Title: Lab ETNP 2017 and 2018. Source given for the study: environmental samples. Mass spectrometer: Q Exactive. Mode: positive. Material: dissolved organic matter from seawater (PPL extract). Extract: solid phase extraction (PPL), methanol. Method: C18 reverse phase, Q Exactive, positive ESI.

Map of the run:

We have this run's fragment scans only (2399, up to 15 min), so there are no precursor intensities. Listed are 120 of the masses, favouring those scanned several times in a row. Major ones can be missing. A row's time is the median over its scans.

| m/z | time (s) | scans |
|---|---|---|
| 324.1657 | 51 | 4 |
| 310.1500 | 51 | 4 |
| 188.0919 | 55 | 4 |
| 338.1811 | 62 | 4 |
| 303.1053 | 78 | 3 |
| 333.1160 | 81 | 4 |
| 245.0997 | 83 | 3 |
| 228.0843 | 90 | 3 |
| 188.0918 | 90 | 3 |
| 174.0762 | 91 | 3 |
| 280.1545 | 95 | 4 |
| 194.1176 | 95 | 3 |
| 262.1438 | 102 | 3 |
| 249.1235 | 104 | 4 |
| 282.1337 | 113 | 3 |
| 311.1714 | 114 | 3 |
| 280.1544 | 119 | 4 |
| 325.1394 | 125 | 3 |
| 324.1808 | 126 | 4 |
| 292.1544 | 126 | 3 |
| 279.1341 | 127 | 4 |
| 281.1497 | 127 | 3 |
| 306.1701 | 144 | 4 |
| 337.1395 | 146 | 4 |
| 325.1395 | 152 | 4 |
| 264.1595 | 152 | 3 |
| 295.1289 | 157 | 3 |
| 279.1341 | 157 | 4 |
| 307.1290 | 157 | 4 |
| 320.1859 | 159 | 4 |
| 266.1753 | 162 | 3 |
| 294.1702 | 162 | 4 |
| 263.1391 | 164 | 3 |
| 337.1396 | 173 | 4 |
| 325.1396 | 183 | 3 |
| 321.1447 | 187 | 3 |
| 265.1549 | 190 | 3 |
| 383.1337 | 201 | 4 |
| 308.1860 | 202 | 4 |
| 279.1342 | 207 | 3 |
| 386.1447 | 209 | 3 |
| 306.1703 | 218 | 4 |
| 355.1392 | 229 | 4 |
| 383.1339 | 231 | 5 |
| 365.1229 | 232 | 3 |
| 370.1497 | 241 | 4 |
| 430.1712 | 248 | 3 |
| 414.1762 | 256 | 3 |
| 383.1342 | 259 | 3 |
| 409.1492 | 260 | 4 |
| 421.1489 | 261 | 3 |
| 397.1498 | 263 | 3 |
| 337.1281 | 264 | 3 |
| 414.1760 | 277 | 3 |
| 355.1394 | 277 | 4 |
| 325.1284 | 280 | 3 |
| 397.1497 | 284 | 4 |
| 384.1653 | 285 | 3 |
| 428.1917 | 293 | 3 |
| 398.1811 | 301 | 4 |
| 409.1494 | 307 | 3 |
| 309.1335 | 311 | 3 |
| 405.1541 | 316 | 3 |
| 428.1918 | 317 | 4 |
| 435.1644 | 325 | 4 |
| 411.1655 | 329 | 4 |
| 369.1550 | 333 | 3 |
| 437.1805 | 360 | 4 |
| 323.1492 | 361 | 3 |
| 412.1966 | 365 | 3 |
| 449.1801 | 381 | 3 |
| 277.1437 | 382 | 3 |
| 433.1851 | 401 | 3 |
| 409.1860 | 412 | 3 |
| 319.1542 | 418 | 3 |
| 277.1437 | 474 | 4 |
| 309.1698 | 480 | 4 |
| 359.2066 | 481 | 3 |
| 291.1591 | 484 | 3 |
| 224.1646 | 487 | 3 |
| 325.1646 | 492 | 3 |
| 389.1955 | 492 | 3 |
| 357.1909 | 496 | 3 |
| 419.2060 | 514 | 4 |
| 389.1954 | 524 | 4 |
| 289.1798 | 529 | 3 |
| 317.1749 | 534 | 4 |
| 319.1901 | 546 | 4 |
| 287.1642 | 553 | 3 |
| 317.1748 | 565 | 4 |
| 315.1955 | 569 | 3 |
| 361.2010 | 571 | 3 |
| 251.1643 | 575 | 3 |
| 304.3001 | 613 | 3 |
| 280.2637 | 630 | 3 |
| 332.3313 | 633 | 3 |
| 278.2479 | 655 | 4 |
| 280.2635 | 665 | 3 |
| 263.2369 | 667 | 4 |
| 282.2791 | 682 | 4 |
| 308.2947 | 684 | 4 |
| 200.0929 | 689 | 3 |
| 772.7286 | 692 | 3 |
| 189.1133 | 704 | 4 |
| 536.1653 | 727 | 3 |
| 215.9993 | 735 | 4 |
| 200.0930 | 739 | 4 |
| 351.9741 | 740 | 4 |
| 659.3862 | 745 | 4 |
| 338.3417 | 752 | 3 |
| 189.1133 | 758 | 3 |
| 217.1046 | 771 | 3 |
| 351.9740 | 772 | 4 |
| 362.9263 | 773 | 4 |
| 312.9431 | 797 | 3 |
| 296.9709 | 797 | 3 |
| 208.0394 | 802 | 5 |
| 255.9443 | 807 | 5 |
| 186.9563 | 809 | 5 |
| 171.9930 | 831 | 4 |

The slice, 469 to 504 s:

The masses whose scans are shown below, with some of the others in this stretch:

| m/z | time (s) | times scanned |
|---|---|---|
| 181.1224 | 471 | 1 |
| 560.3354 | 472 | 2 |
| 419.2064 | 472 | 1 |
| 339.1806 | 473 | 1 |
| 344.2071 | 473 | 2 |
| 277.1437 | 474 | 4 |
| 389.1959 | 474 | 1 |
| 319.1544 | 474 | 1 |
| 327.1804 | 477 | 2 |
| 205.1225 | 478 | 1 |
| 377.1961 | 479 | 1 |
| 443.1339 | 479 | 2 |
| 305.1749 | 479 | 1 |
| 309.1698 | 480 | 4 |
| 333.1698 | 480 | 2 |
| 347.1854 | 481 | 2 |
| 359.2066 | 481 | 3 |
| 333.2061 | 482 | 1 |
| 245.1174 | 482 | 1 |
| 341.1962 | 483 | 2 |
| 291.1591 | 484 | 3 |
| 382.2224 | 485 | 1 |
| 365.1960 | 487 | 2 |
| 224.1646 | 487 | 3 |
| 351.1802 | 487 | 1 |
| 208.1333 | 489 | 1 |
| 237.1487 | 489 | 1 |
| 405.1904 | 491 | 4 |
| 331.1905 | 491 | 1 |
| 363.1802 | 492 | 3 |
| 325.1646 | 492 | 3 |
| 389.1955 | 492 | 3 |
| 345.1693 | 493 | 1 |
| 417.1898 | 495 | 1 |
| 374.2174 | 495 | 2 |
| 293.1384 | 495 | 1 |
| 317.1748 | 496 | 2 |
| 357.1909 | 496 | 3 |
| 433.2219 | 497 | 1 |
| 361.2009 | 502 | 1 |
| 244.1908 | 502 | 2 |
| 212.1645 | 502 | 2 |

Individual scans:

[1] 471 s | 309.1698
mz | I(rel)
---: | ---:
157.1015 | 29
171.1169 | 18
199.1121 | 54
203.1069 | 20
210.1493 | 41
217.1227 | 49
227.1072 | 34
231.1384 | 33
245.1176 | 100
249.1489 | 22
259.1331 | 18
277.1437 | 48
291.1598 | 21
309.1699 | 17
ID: Ion formula C17H25O5+; adduct and structure open.
Fragment ions: 157.1015 = C12H13+ loss of C5H12O5; 171.1169 = C13H15+ loss of C4H10O5; 199.1121 = C14H15O+; 203.1069 = C13H15O2+ loss of C4H10O3; 217.1227 = C14H17O2+ loss of C3H8O3; 227.1072 = C15H15O2+; 231.1384 = C15H19O2+ loss of C2H6O3; 245.1176 = C15H17O3+; 249.1489 = C15H21O3+ loss of C2H4O2; 259.1331 = C16H19O3+; 277.1437 = C16H21O4+ loss of CH4O; 291.1598 = C17H23O4+ loss of H2O; 309.1699 = precursor

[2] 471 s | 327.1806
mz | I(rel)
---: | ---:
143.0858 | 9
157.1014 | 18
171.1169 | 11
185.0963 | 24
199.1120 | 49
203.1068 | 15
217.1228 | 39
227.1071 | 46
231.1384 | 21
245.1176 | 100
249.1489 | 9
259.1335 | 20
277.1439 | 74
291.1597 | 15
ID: Ion formula C17H27O6+; adduct and structure open.
Fragment ions: 143.0858 = C11H11+; 157.1014 = C12H13+; 171.1169 = C13H15+; 199.1120 = C14H15O+; 217.1228 = C14H17O2+; 227.1071 = C15H15O2+; 231.1384 = C15H19O2+; 245.1176 = C15H17O3+; 249.1489 = C15H21O3+ loss of C2H6O3; 259.1335 = C16H19O3+; 277.1439 = C16H21O4+; 291.1597 = C17H23O4+ loss of 2 H2O

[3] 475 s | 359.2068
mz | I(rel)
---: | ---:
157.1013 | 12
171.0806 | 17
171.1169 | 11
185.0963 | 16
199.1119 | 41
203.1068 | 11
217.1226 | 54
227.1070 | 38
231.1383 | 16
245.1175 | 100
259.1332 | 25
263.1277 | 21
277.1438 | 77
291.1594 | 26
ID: Ion C18H31O7+, likely [M+H]+ of C18H30O7; structure open.
Fragment ions: 157.1013 = C12H13+; 171.0806 = C12H11O+; 171.1169 = C13H15+; 185.0963 = C13H13O+; 227.1070 = C15H15O2+; 231.1383 = C15H19O2+; 245.1175 = C15H17O3+; 259.1332 = C16H19O3+; 263.1277 = C15H19O4+; 277.1438 = C16H21O4+; 291.1594 = C17H23O4+

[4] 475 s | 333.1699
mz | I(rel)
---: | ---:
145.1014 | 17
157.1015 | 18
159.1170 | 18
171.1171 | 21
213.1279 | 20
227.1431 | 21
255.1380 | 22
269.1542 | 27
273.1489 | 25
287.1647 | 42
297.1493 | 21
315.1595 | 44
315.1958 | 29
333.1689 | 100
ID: Ion formula C19H25O5+; adduct and structure open.
Fragment ions: 145.1014 = C11H13+ loss of C8H12O5; 157.1015 = C12H13+ loss of C7H12O5; 159.1170 = C12H15+ loss of C7H10O5; 171.1171 = C13H15+ loss of C6H10O5; 213.1279 = C15H17O+ loss of C4H8O4; 227.1431 = C16H19O+ loss of C3H6O4; 255.1380 = C17H19O2+ loss of C2H6O3; 269.1542 = C18H21O2+ loss of CH2O2 + H2O; 273.1489 = C17H21O3+ loss of C2H4O2; 287.1647 = C18H23O3+ loss of CH2O2; 297.1493 = C19H21O3+ loss of 2 H2O; 315.1595 = C19H23O4+ loss of H2O; 333.1689 = precursor

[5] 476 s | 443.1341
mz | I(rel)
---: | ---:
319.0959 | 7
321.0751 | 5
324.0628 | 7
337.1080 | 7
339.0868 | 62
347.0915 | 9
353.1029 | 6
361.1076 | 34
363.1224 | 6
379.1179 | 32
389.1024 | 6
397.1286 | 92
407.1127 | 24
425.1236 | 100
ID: Ion formula C23H23O9+; adduct and structure open.
Fragment ions: 319.0959 = C20H15O4+ loss of C3H8O5; 321.0751 = C19H13O5+ loss of C4H10O4; 337.1080 = C20H17O5+ loss of C3H6O4; 339.0868 = C19H15O6+ loss of C4H8O3; 347.0915 = C21H15O5+; 353.1029 = C20H17O6+ loss of C3H6O3; 361.1076 = C22H17O5+; 363.1224 = C22H19O5+ loss of CH4O4; 379.1179 = C22H19O6+ loss of CH2O2 + H2O; 389.1024 = C23H17O6+ loss of 3 H2O; 397.1286 = C22H21O7+ loss of CH2O2; 407.1127 = C23H19O7+ loss of 2 H2O; 425.1236 = C23H21O8+ loss of H2O

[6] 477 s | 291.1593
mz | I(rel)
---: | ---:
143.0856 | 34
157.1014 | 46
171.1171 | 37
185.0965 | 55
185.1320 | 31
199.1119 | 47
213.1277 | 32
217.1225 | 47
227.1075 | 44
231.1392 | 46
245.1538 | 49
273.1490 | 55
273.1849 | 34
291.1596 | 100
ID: Ion formula C17H23O4+; adduct and structure open.
Fragment ions: 143.0856 = C11H11+ loss of C6H12O4; 157.1014 = C12H13+ loss of C5H10O4; 171.1171 = C13H15+ loss of C4H8O4; 185.0965 = C13H13O+ loss of C4H10O3; 185.1320 = C14H17+ loss of C3H6O4; 199.1119 = C14H15O+ loss of C3H8O3; 213.1277 = C15H17O+ loss of C2H6O3; 217.1225 = C14H17O2+ loss of C3H6O2; 227.1075 = C15H15O2+; 245.1538 = C16H21O2+ loss of CH2O2; 273.1490 = C17H21O3+ loss of H2O; 291.1596 = precursor

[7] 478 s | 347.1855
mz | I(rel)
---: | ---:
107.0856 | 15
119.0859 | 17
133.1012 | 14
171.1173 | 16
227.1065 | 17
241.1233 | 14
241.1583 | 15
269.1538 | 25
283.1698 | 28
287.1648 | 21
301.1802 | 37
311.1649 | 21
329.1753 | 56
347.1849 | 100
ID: Ion formula C20H27O5+; adduct and structure open.
Fragment ions: 107.0856 = C8H11+; 119.0859 = C9H11+; 133.1012 = C10H13+; 171.1173 = C13H15+ loss of C7H12O5; 227.1065 = C15H15O2+ loss of C5H12O3; 241.1233 = C16H17O2+ loss of C4H10O3; 241.1583 = C17H21O+ loss of C3H6O4; 269.1538 = C18H21O2+ loss of C2H6O3; 283.1698 = C19H23O2+ loss of CH2O2 + H2O; 287.1648 = C18H23O3+ loss of C2H4O2; 301.1802 = C19H25O3+ loss of CH2O2; 311.1649 = C20H23O3+ loss of 2 H2O; 329.1753 = C20H25O4+ loss of H2O; 347.1849 = precursor

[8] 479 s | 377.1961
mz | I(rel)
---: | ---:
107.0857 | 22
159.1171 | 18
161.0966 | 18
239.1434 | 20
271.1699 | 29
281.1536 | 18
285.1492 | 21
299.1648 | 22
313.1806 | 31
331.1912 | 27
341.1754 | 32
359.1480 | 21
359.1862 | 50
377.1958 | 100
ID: Ion formula C21H29O6+; adduct and structure open.
Fragment ions: 107.0857 = C8H11+; 159.1171 = C12H15+; 161.0966 = C11H13O+; 239.1434 = C17H19O+ loss of C4H10O5; 271.1699 = C18H23O2+ loss of C3H6O4; 281.1536 = C19H21O2+; 285.1492 = C18H21O3+ loss of C3H8O3; 299.1648 = C19H23O3+ loss of C2H6O3; 313.1806 = C20H25O3+ loss of CH2O2 + H2O; 331.1912 = C20H27O4+ loss of CH2O2; 341.1754 = C21H25O4+ loss of 2 H2O; 359.1862 = C21H27O5+ loss of H2O; 377.1958 = precursor

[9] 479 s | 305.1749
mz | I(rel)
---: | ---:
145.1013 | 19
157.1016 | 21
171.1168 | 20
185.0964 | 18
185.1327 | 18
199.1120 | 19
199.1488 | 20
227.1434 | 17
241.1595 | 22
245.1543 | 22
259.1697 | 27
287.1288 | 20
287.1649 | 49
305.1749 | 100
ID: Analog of parthenolide (C=C1C(=O)OC2C1CCC(C)=CCCC1(C)OC21); mass difference +56.0262, +C3H4O. So [M+H]+ of C18H24O4. The scaffold is a hypothesis.
Fragment ions: 145.1013 = C11H13+ loss of C7H12O4; 157.1016 = C12H13+ loss of C6H12O4; 171.1168 = C13H15+ loss of C5H10O4; 185.0964 = C13H13O+ loss of C5H12O3; 185.1327 = C14H17+ loss of C4H8O4; 199.1120 = C14H15O+ loss of C4H10O3; 227.1434 = C16H19O+ loss of C2H6O3; 241.1595 = C17H21O+ loss of CH2O2 + H2O; 245.1543 = C16H21O2+ loss of C2H4O2; 259.1697 = C17H23O2+ loss of CH2O2; 287.1649 = C18H23O3+ loss of H2O; 305.1749 = precursor

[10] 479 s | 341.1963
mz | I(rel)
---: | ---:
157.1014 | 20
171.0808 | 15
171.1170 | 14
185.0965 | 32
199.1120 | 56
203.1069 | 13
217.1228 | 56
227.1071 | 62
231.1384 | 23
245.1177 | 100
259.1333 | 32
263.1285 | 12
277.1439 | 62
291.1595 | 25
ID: Comes out with scan 3, and together they fit one molecule, C18H30O7, as [M+H]+ there and [M+H-H2O]+ here. The ion is then C18H29O6+.
Fragment ions: 157.1014 = C12H13+; 171.0808 = C12H11O+; 171.1170 = C13H15+; 185.0965 = C13H13O+; 227.1071 = C15H15O2+; 231.1384 = C15H19O2+; 245.1177 = C15H17O3+; 259.1333 = C16H19O3+; 263.1285 = C15H19O4+; 277.1439 = C16H21O4+; 291.1595 = C17H23O4+

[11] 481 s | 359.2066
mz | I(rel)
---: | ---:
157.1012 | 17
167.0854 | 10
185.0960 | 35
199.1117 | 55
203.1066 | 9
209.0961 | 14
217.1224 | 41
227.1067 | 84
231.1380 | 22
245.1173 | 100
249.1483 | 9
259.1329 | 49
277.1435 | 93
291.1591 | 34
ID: Ion C18H31O7+, likely [M+H]+ of C18H30O7; structure open.
Fragment ions: 157.1012 = C12H13+; 167.0854 = C13H11+; 185.0960 = C13H13O+; 227.1067 = C15H15O2+; 231.1380 = C15H19O2+; 245.1173 = C15H17O3+; 249.1483 = C15H21O3+; 259.1329 = C16H19O3+; 277.1435 = C16H21O4+; 291.1591 = C17H23O4+

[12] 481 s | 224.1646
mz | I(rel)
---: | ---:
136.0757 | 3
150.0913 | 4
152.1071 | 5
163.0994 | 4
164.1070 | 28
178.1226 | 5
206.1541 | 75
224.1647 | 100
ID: Ion C13H22NO2+, likely [M+H]+ of C13H21NO2; structure open.
Fragment ions: 150.0913 = C9H12NO+ loss of C4H10O; 152.1071 = C9H14NO+ loss of C4H8O; 164.1070 = C10H14NO+ loss of C3H8O; 178.1226 = C11H16NO+ loss of C2H6O; 206.1541 = C13H20NO+ loss of H2O; 224.1647 = precursor

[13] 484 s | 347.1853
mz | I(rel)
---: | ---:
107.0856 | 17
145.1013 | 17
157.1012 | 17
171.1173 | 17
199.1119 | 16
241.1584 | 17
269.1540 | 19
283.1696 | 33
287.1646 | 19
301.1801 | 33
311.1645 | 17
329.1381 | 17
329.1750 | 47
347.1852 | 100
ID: Ion formula C20H27O5+; adduct and structure open.
Fragment ions: 107.0856 = C8H11+; 145.1013 = C11H13+; 157.1012 = C12H13+ loss of C8H14O5; 171.1173 = C13H15+ loss of C7H12O5; 199.1119 = C14H15O+ loss of C6H12O4; 241.1584 = C17H21O+ loss of C3H6O4; 269.1540 = C18H21O2+ loss of C2H6O3; 283.1696 = C19H23O2+ loss of CH2O2 + H2O; 287.1646 = C18H23O3+ loss of C2H4O2; 301.1801 = C19H25O3+ loss of CH2O2; 311.1645 = C20H23O3+ loss of 2 H2O; 329.1750 = C20H25O4+ loss of H2O; 347.1852 = precursor

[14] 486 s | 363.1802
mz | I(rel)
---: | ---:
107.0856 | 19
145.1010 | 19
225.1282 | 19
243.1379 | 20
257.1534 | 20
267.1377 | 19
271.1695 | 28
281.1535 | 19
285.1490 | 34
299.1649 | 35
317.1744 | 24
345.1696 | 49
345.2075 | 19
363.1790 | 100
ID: Ion C20H27O6+, likely [M+H]+ of C20H26O6; structure open.
Fragment ions: 107.0856 = C8H11+; 145.1010 = C11H13+; 225.1282 = C16H17O+ loss of C4H10O5; 243.1379 = C16H19O2+ loss of C4H8O4; 257.1534 = C17H21O2+ loss of C3H6O4; 267.1377 = C18H19O2+; 271.1695 = C18H23O2+ loss of C2H4O4; 281.1535 = C19H21O2+; 285.1490 = C18H21O3+ loss of C2H6O3; 299.1649 = C19H23O3+ loss of CH2O2 + H2O; 317.1744 = C19H25O4+ loss of CH2O2; 345.1696 = C20H25O5+ loss of H2O; 363.1790 = precursor

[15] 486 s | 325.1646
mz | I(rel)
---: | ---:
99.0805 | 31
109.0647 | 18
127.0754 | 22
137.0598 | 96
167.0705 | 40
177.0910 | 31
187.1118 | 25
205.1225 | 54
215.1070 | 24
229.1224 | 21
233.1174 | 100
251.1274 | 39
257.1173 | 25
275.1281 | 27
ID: Ion C17H25O6+, likely [M+H]+ of C17H24O6; structure open.
Fragment ions: 99.0805 = C6H11O+; 109.0647 = C7H9O+; 127.0754 = C7H11O2+ loss of C10H14O4; 137.0598 = C8H9O2+ loss of C9H16O4; 167.0705 = C9H11O3+ loss of C8H14O3; 177.0910 = C11H13O2+ loss of C6H12O4; 187.1118 = C13H15O+ loss of C4H10O5; 205.1225 = C13H17O2+ loss of C4H8O4; 215.1070 = C14H15O2+; 229.1224 = C15H17O2+; 233.1174 = C14H17O3+ loss of C3H8O3; 251.1274 = C14H19O4+ loss of C3H6O2; 257.1173 = C16H17O3+; 275.1281 = C16H19O4+

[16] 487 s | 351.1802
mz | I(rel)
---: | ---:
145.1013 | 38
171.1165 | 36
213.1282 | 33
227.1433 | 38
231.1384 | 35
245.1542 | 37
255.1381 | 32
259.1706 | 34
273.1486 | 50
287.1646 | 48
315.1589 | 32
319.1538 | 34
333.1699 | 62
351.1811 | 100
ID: Ion C19H27O6+, likely [M+H]+ of C19H26O6; structure open.
Fragment ions: 145.1013 = C11H13+; 171.1165 = C13H15+ loss of C6H12O6; 213.1282 = C15H17O+ loss of C4H10O5; 227.1433 = C16H19O+ loss of C3H8O5; 231.1384 = C15H19O2+ loss of C4H8O4; 245.1542 = C16H21O2+ loss of C3H6O4; 255.1381 = C17H19O2+; 273.1486 = C17H21O3+ loss of C2H6O3; 287.1646 = C18H23O3+ loss of CH2O2 + H2O; 315.1589 = C19H23O4+ loss of 2 H2O; 319.1538 = C18H23O5+ loss of CH4O; 333.1699 = C19H25O5+ loss of H2O; 351.1811 = precursor

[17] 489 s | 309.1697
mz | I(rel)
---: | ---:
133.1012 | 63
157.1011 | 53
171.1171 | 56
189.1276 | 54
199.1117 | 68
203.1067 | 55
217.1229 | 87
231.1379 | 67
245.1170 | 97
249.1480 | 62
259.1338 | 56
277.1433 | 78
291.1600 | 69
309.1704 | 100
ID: Ion formula C17H25O5+; adduct and structure open.
Fragment ions: 133.1012 = C10H13+ loss of C7H12O5; 157.1011 = C12H13+ loss of C5H12O5; 171.1171 = C13H15+ loss of C4H10O5; 189.1276 = C13H17O+ loss of C4H8O4; 199.1117 = C14H15O+; 203.1067 = C13H15O2+ loss of C4H10O3; 217.1229 = C14H17O2+ loss of C3H8O3; 231.1379 = C15H19O2+ loss of C2H6O3; 245.1170 = C15H17O3+; 249.1480 = C15H21O3+ loss of C2H4O2; 259.1338 = C16H19O3+; 277.1433 = C16H21O4+ loss of CH4O; 291.1600 = C17H23O4+ loss of H2O; 309.1704 = precursor

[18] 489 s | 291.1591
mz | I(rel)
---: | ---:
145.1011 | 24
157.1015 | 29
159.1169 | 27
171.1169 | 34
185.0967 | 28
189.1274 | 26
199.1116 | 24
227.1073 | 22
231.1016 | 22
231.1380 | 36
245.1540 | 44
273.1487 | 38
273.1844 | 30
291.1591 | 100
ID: Ion formula C17H23O4+; adduct and structure open.
Fragment ions: 145.1011 = C11H13+ loss of C6H10O4; 157.1015 = C12H13+ loss of C5H10O4; 159.1169 = C12H15+ loss of C5H8O4; 171.1169 = C13H15+ loss of C4H8O4; 185.0967 = C13H13O+ loss of C4H10O3; 189.1274 = C13H17O+ loss of C4H6O3; 199.1116 = C14H15O+ loss of C3H8O3; 227.1073 = C15H15O2+; 231.1016 = C14H15O3+ loss of C3H8O; 231.1380 = C15H19O2+ loss of C2H4O2; 245.1540 = C16H21O2+ loss of CH2O2; 273.1487 = C17H21O3+ loss of H2O; 291.1591 = precursor

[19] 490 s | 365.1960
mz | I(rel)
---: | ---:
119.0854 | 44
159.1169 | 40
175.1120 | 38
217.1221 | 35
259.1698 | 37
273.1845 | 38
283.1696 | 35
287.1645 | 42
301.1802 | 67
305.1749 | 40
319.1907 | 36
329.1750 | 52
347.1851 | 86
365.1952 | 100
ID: Ion C20H29O6+, likely [M+H]+ of C20H28O6; structure open.
Fragment ions: 119.0854 = C9H11+; 159.1169 = C12H15+; 175.1120 = C12H15O+ loss of C8H14O5; 217.1221 = C14H17O2+ loss of C6H12O4; 259.1698 = C17H23O2+ loss of C3H6O4; 273.1845 = C18H25O2+ loss of C2H4O4; 283.1696 = C19H23O2+; 287.1645 = C18H23O3+ loss of C2H6O3; 301.1802 = C19H25O3+ loss of CH2O2 + H2O; 305.1749 = C18H25O4+ loss of C2H4O2; 319.1907 = C19H27O4+ loss of CH2O2; 329.1750 = C20H25O4+ loss of 2 H2O; 347.1851 = C20H27O5+ loss of H2O; 365.1952 = precursor

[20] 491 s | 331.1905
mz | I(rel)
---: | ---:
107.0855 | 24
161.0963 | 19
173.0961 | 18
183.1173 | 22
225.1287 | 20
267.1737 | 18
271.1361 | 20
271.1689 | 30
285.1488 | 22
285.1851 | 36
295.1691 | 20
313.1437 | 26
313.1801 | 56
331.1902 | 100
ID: Ion formula C20H27O4+; adduct and structure open.
Fragment ions: 107.0855 = C8H11+; 161.0963 = C11H13O+ loss of C9H14O3; 173.0961 = C12H13O+ loss of C8H14O3; 183.1173 = C14H15+ loss of C6H12O4; 267.1737 = C19H23O+ loss of CH2O2 + H2O; 271.1689 = C18H23O2+ loss of C2H4O2; 285.1488 = C18H21O3+ loss of C2H6O; 285.1851 = C19H25O2+ loss of CH2O2; 295.1691 = C20H23O2+ loss of 2 H2O; 313.1801 = C20H25O3+ loss of H2O; 331.1902 = precursor

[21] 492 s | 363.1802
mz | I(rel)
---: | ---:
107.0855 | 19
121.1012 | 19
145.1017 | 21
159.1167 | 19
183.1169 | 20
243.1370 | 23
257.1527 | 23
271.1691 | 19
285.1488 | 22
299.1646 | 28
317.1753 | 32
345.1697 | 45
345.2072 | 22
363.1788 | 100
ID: Ion C20H27O6+, likely [M+H]+ of C20H26O6; structure open.
Fragment ions: 107.0855 = C8H11+; 121.1012 = C9H13+; 145.1017 = C11H13+; 159.1167 = C12H15+; 183.1169 = C14H15+ loss of C6H12O6; 271.1691 = C18H23O2+ loss of C2H4O4; 285.1488 = C18H21O3+ loss of C2H6O3; 299.1646 = C19H23O3+ loss of CH2O2 + H2O; 317.1753 = C19H25O4+ loss of CH2O2; 345.1697 = C20H25O5+ loss of H2O; 363.1788 = precursor

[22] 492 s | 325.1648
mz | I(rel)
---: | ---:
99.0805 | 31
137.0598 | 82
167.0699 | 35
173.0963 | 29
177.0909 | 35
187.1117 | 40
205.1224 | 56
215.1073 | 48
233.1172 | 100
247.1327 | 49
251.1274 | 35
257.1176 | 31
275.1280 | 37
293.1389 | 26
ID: Ion C17H25O6+, likely [M+H]+ of C17H24O6; structure open.
Fragment ions: 99.0805 = C6H11O+; 137.0598 = C8H9O2+ loss of C9H16O4; 167.0699 = C9H11O3+ loss of C8H14O3; 173.0963 = C12H13O+ loss of C5H12O5; 177.0909 = C11H13O2+ loss of C6H12O4; 187.1117 = C13H15O+ loss of C4H10O5; 205.1224 = C13H17O2+ loss of C4H8O4; 215.1073 = C14H15O2+; 233.1172 = C14H17O3+ loss of C3H8O3; 247.1327 = C15H19O3+ loss of C2H6O3; 251.1274 = C14H19O4+ loss of C3H6O2; 257.1176 = C16H17O3+; 275.1280 = C16H19O4+; 293.1389 = C16H21O5+ loss of CH4O

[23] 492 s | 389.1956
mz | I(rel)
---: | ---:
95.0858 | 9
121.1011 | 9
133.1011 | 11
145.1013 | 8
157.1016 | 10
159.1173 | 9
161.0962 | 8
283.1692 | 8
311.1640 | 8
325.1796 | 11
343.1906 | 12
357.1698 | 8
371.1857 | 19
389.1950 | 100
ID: Ion formula C22H29O6+; adduct and structure open.
Fragment ions: 95.0858 = C7H11+; 121.1011 = C9H13+; 133.1011 = C10H13+; 145.1013 = C11H13+; 157.1016 = C12H13+; 159.1173 = C12H15+; 161.0962 = C11H13O+; 283.1692 = C19H23O2+ loss of C3H6O4; 311.1640 = C20H23O3+ loss of C2H6O3; 325.1796 = C21H25O3+ loss of CH2O2 + H2O; 343.1906 = C21H27O4+ loss of CH2O2; 357.1698 = C21H25O5+ loss of CH4O; 371.1857 = C22H27O5+ loss of H2O; 389.1950 = precursor

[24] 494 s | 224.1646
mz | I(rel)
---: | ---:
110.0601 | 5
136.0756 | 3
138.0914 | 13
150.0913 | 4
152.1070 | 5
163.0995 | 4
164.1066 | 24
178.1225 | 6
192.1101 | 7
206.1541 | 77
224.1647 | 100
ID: Ion C13H22NO2+, likely [M+H]+ of C13H21NO2; structure open.
Fragment ions: 110.0601 = C6H8NO+ loss of C7H14O; 138.0914 = C8H12NO+ loss of C5H10O; 150.0913 = C9H12NO+ loss of C4H10O; 152.1070 = C9H14NO+ loss of C4H8O; 164.1066 = C10H14NO+ loss of C3H8O; 178.1225 = C11H16NO+ loss of C2H6O; 206.1541 = C13H20NO+ loss of H2O; 224.1647 = precursor

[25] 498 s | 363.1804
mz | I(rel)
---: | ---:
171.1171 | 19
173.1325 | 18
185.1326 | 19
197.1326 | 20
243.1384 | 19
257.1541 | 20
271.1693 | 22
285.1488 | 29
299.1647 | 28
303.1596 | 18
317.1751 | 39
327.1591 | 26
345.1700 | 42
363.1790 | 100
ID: Ion C20H27O6+, likely [M+H]+ of C20H26O6; structure open.
Fragment ions: 171.1171 = C13H15+ loss of C7H12O6; 173.1325 = C13H17+ loss of C7H10O6; 185.1326 = C14H17+ loss of C6H10O6; 197.1326 = C15H17+ loss of C5H10O6; 243.1384 = C16H19O2+ loss of C4H8O4; 257.1541 = C17H21O2+ loss of C3H6O4; 271.1693 = C18H23O2+ loss of C2H4O4; 285.1488 = C18H21O3+ loss of C2H6O3; 299.1647 = C19H23O3+ loss of CH2O2 + H2O; 303.1596 = C18H23O4+ loss of C2H4O2; 317.1751 = C19H25O4+ loss of CH2O2; 327.1591 = C20H23O4+ loss of 2 H2O; 345.1700 = C20H25O5+ loss of H2O; 363.1790 = precursor

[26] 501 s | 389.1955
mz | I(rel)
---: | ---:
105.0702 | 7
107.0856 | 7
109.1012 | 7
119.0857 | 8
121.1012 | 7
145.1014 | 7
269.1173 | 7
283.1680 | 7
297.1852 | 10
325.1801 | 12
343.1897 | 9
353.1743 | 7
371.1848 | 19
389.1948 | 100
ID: Ion formula C22H29O6+; adduct and structure open.
Fragment ions: 105.0702 = C8H9+; 107.0856 = C8H11+; 109.1012 = C8H13+; 119.0857 = C9H11+; 121.1012 = C9H13+; 145.1014 = C11H13+; 269.1173 = C17H17O3+ loss of C5H12O3; 297.1852 = C20H25O2+ loss of C2H4O4; 325.1801 = C21H25O3+ loss of CH2O2 + H2O; 343.1897 = C21H27O4+ loss of CH2O2; 353.1743 = C22H25O4+ loss of 2 H2O; 371.1848 = C22H27O5+ loss of H2O; 389.1948 = precursor

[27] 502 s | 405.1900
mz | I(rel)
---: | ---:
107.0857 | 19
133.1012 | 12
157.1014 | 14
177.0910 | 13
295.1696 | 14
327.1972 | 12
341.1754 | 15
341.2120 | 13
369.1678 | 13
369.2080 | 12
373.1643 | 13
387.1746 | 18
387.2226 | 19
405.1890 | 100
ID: Ion formula C22H29O7+; adduct and structure open.
Fragment ions: 107.0857 = C8H11+; 133.1012 = C10H13+; 157.1014 = C12H13+; 177.0910 = C11H13O2+; 295.1696 = C20H23O2+ loss of C2H6O5; 341.1754 = C21H25O4+ loss of CH2O2 + H2O; 373.1643 = C21H25O6+ loss of CH4O; 405.1890 = precursor

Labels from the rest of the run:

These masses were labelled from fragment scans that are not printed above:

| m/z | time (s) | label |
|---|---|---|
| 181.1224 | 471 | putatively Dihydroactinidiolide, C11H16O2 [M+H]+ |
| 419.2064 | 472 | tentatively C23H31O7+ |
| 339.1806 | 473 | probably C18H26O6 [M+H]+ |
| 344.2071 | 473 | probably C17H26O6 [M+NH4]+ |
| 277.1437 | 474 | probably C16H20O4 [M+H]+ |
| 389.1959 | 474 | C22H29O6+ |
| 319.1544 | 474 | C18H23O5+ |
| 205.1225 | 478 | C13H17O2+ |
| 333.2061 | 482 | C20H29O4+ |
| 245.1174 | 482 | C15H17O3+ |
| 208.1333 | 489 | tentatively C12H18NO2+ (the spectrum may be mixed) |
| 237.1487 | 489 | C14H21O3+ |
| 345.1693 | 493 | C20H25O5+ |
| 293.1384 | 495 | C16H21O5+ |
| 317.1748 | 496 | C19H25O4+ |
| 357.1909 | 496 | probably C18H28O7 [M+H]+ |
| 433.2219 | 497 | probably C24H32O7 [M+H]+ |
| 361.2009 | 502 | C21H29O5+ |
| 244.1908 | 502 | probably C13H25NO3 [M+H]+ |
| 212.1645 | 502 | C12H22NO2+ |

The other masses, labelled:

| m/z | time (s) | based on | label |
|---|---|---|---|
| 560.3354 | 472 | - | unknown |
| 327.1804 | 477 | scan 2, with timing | probably [M+H]+ of the molecule that gives 344.2071 (C17H26O6) |
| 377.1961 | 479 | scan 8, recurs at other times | C21H29O6+ (perhaps background, or a peak's tail) |
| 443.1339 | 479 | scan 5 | C23H23O9+ |
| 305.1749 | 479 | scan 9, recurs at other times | probably C18H24O4 [M+H]+ (perhaps background, or a peak's tail) |
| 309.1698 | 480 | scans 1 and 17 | C17H25O5+ |
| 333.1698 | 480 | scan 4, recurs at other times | C19H25O5+ (perhaps background, or a peak's tail) |
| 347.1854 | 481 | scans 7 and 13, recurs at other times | C20H27O5+ (perhaps background, or a peak's tail) |
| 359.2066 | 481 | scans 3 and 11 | probably C18H30O7 [M+H]+ |
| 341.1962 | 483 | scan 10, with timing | probably [M+H-H2O]+ of the molecule that gives 359.2066 (C18H30O7) |
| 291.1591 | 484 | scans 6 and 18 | C17H23O4+ |
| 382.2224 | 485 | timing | probably [M+NH4]+ of the molecule that gives 365.1960 (C20H28O6) |
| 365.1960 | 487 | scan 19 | probably C20H28O6 [M+H]+ |
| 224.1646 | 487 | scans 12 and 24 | probably C13H21NO2 [M+H]+ |
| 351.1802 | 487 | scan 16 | probably C19H26O6 [M+H]+ |
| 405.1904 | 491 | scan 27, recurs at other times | C22H29O7+ (perhaps background, or a peak's tail) |
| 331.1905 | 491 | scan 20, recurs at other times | C20H27O4+ (perhaps background, or a peak's tail) |
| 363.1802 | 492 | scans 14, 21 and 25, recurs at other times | probably C20H26O6 [M+H]+ (perhaps background, or a peak's tail) |
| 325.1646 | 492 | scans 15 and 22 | probably C17H24O6 [M+H]+ |
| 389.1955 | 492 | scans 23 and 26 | C22H29O6+ |
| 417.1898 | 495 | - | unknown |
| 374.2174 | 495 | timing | probably [M+NH4]+ of the molecule that gives 357.1909 (C18H28O7) |

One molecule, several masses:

- At 473 s, 2 masses probably come from one molecule, C17H26O6: 344.2071 [M+NH4]+ and 327.1804 [M+H]+.
- At 481 s, 2 masses probably come from one molecule, C18H30O7: 359.2066 [M+H]+ and 341.1962 [M+H-H2O]+.
- At 487 s, 2 masses probably come from one molecule, C20H28O6: 365.1960 [M+H]+ and 382.2224 [M+NH4]+.
- At 496 s, 2 masses probably come from one molecule, C18H28O7: 357.1909 [M+H]+ and 374.2174 [M+NH4]+.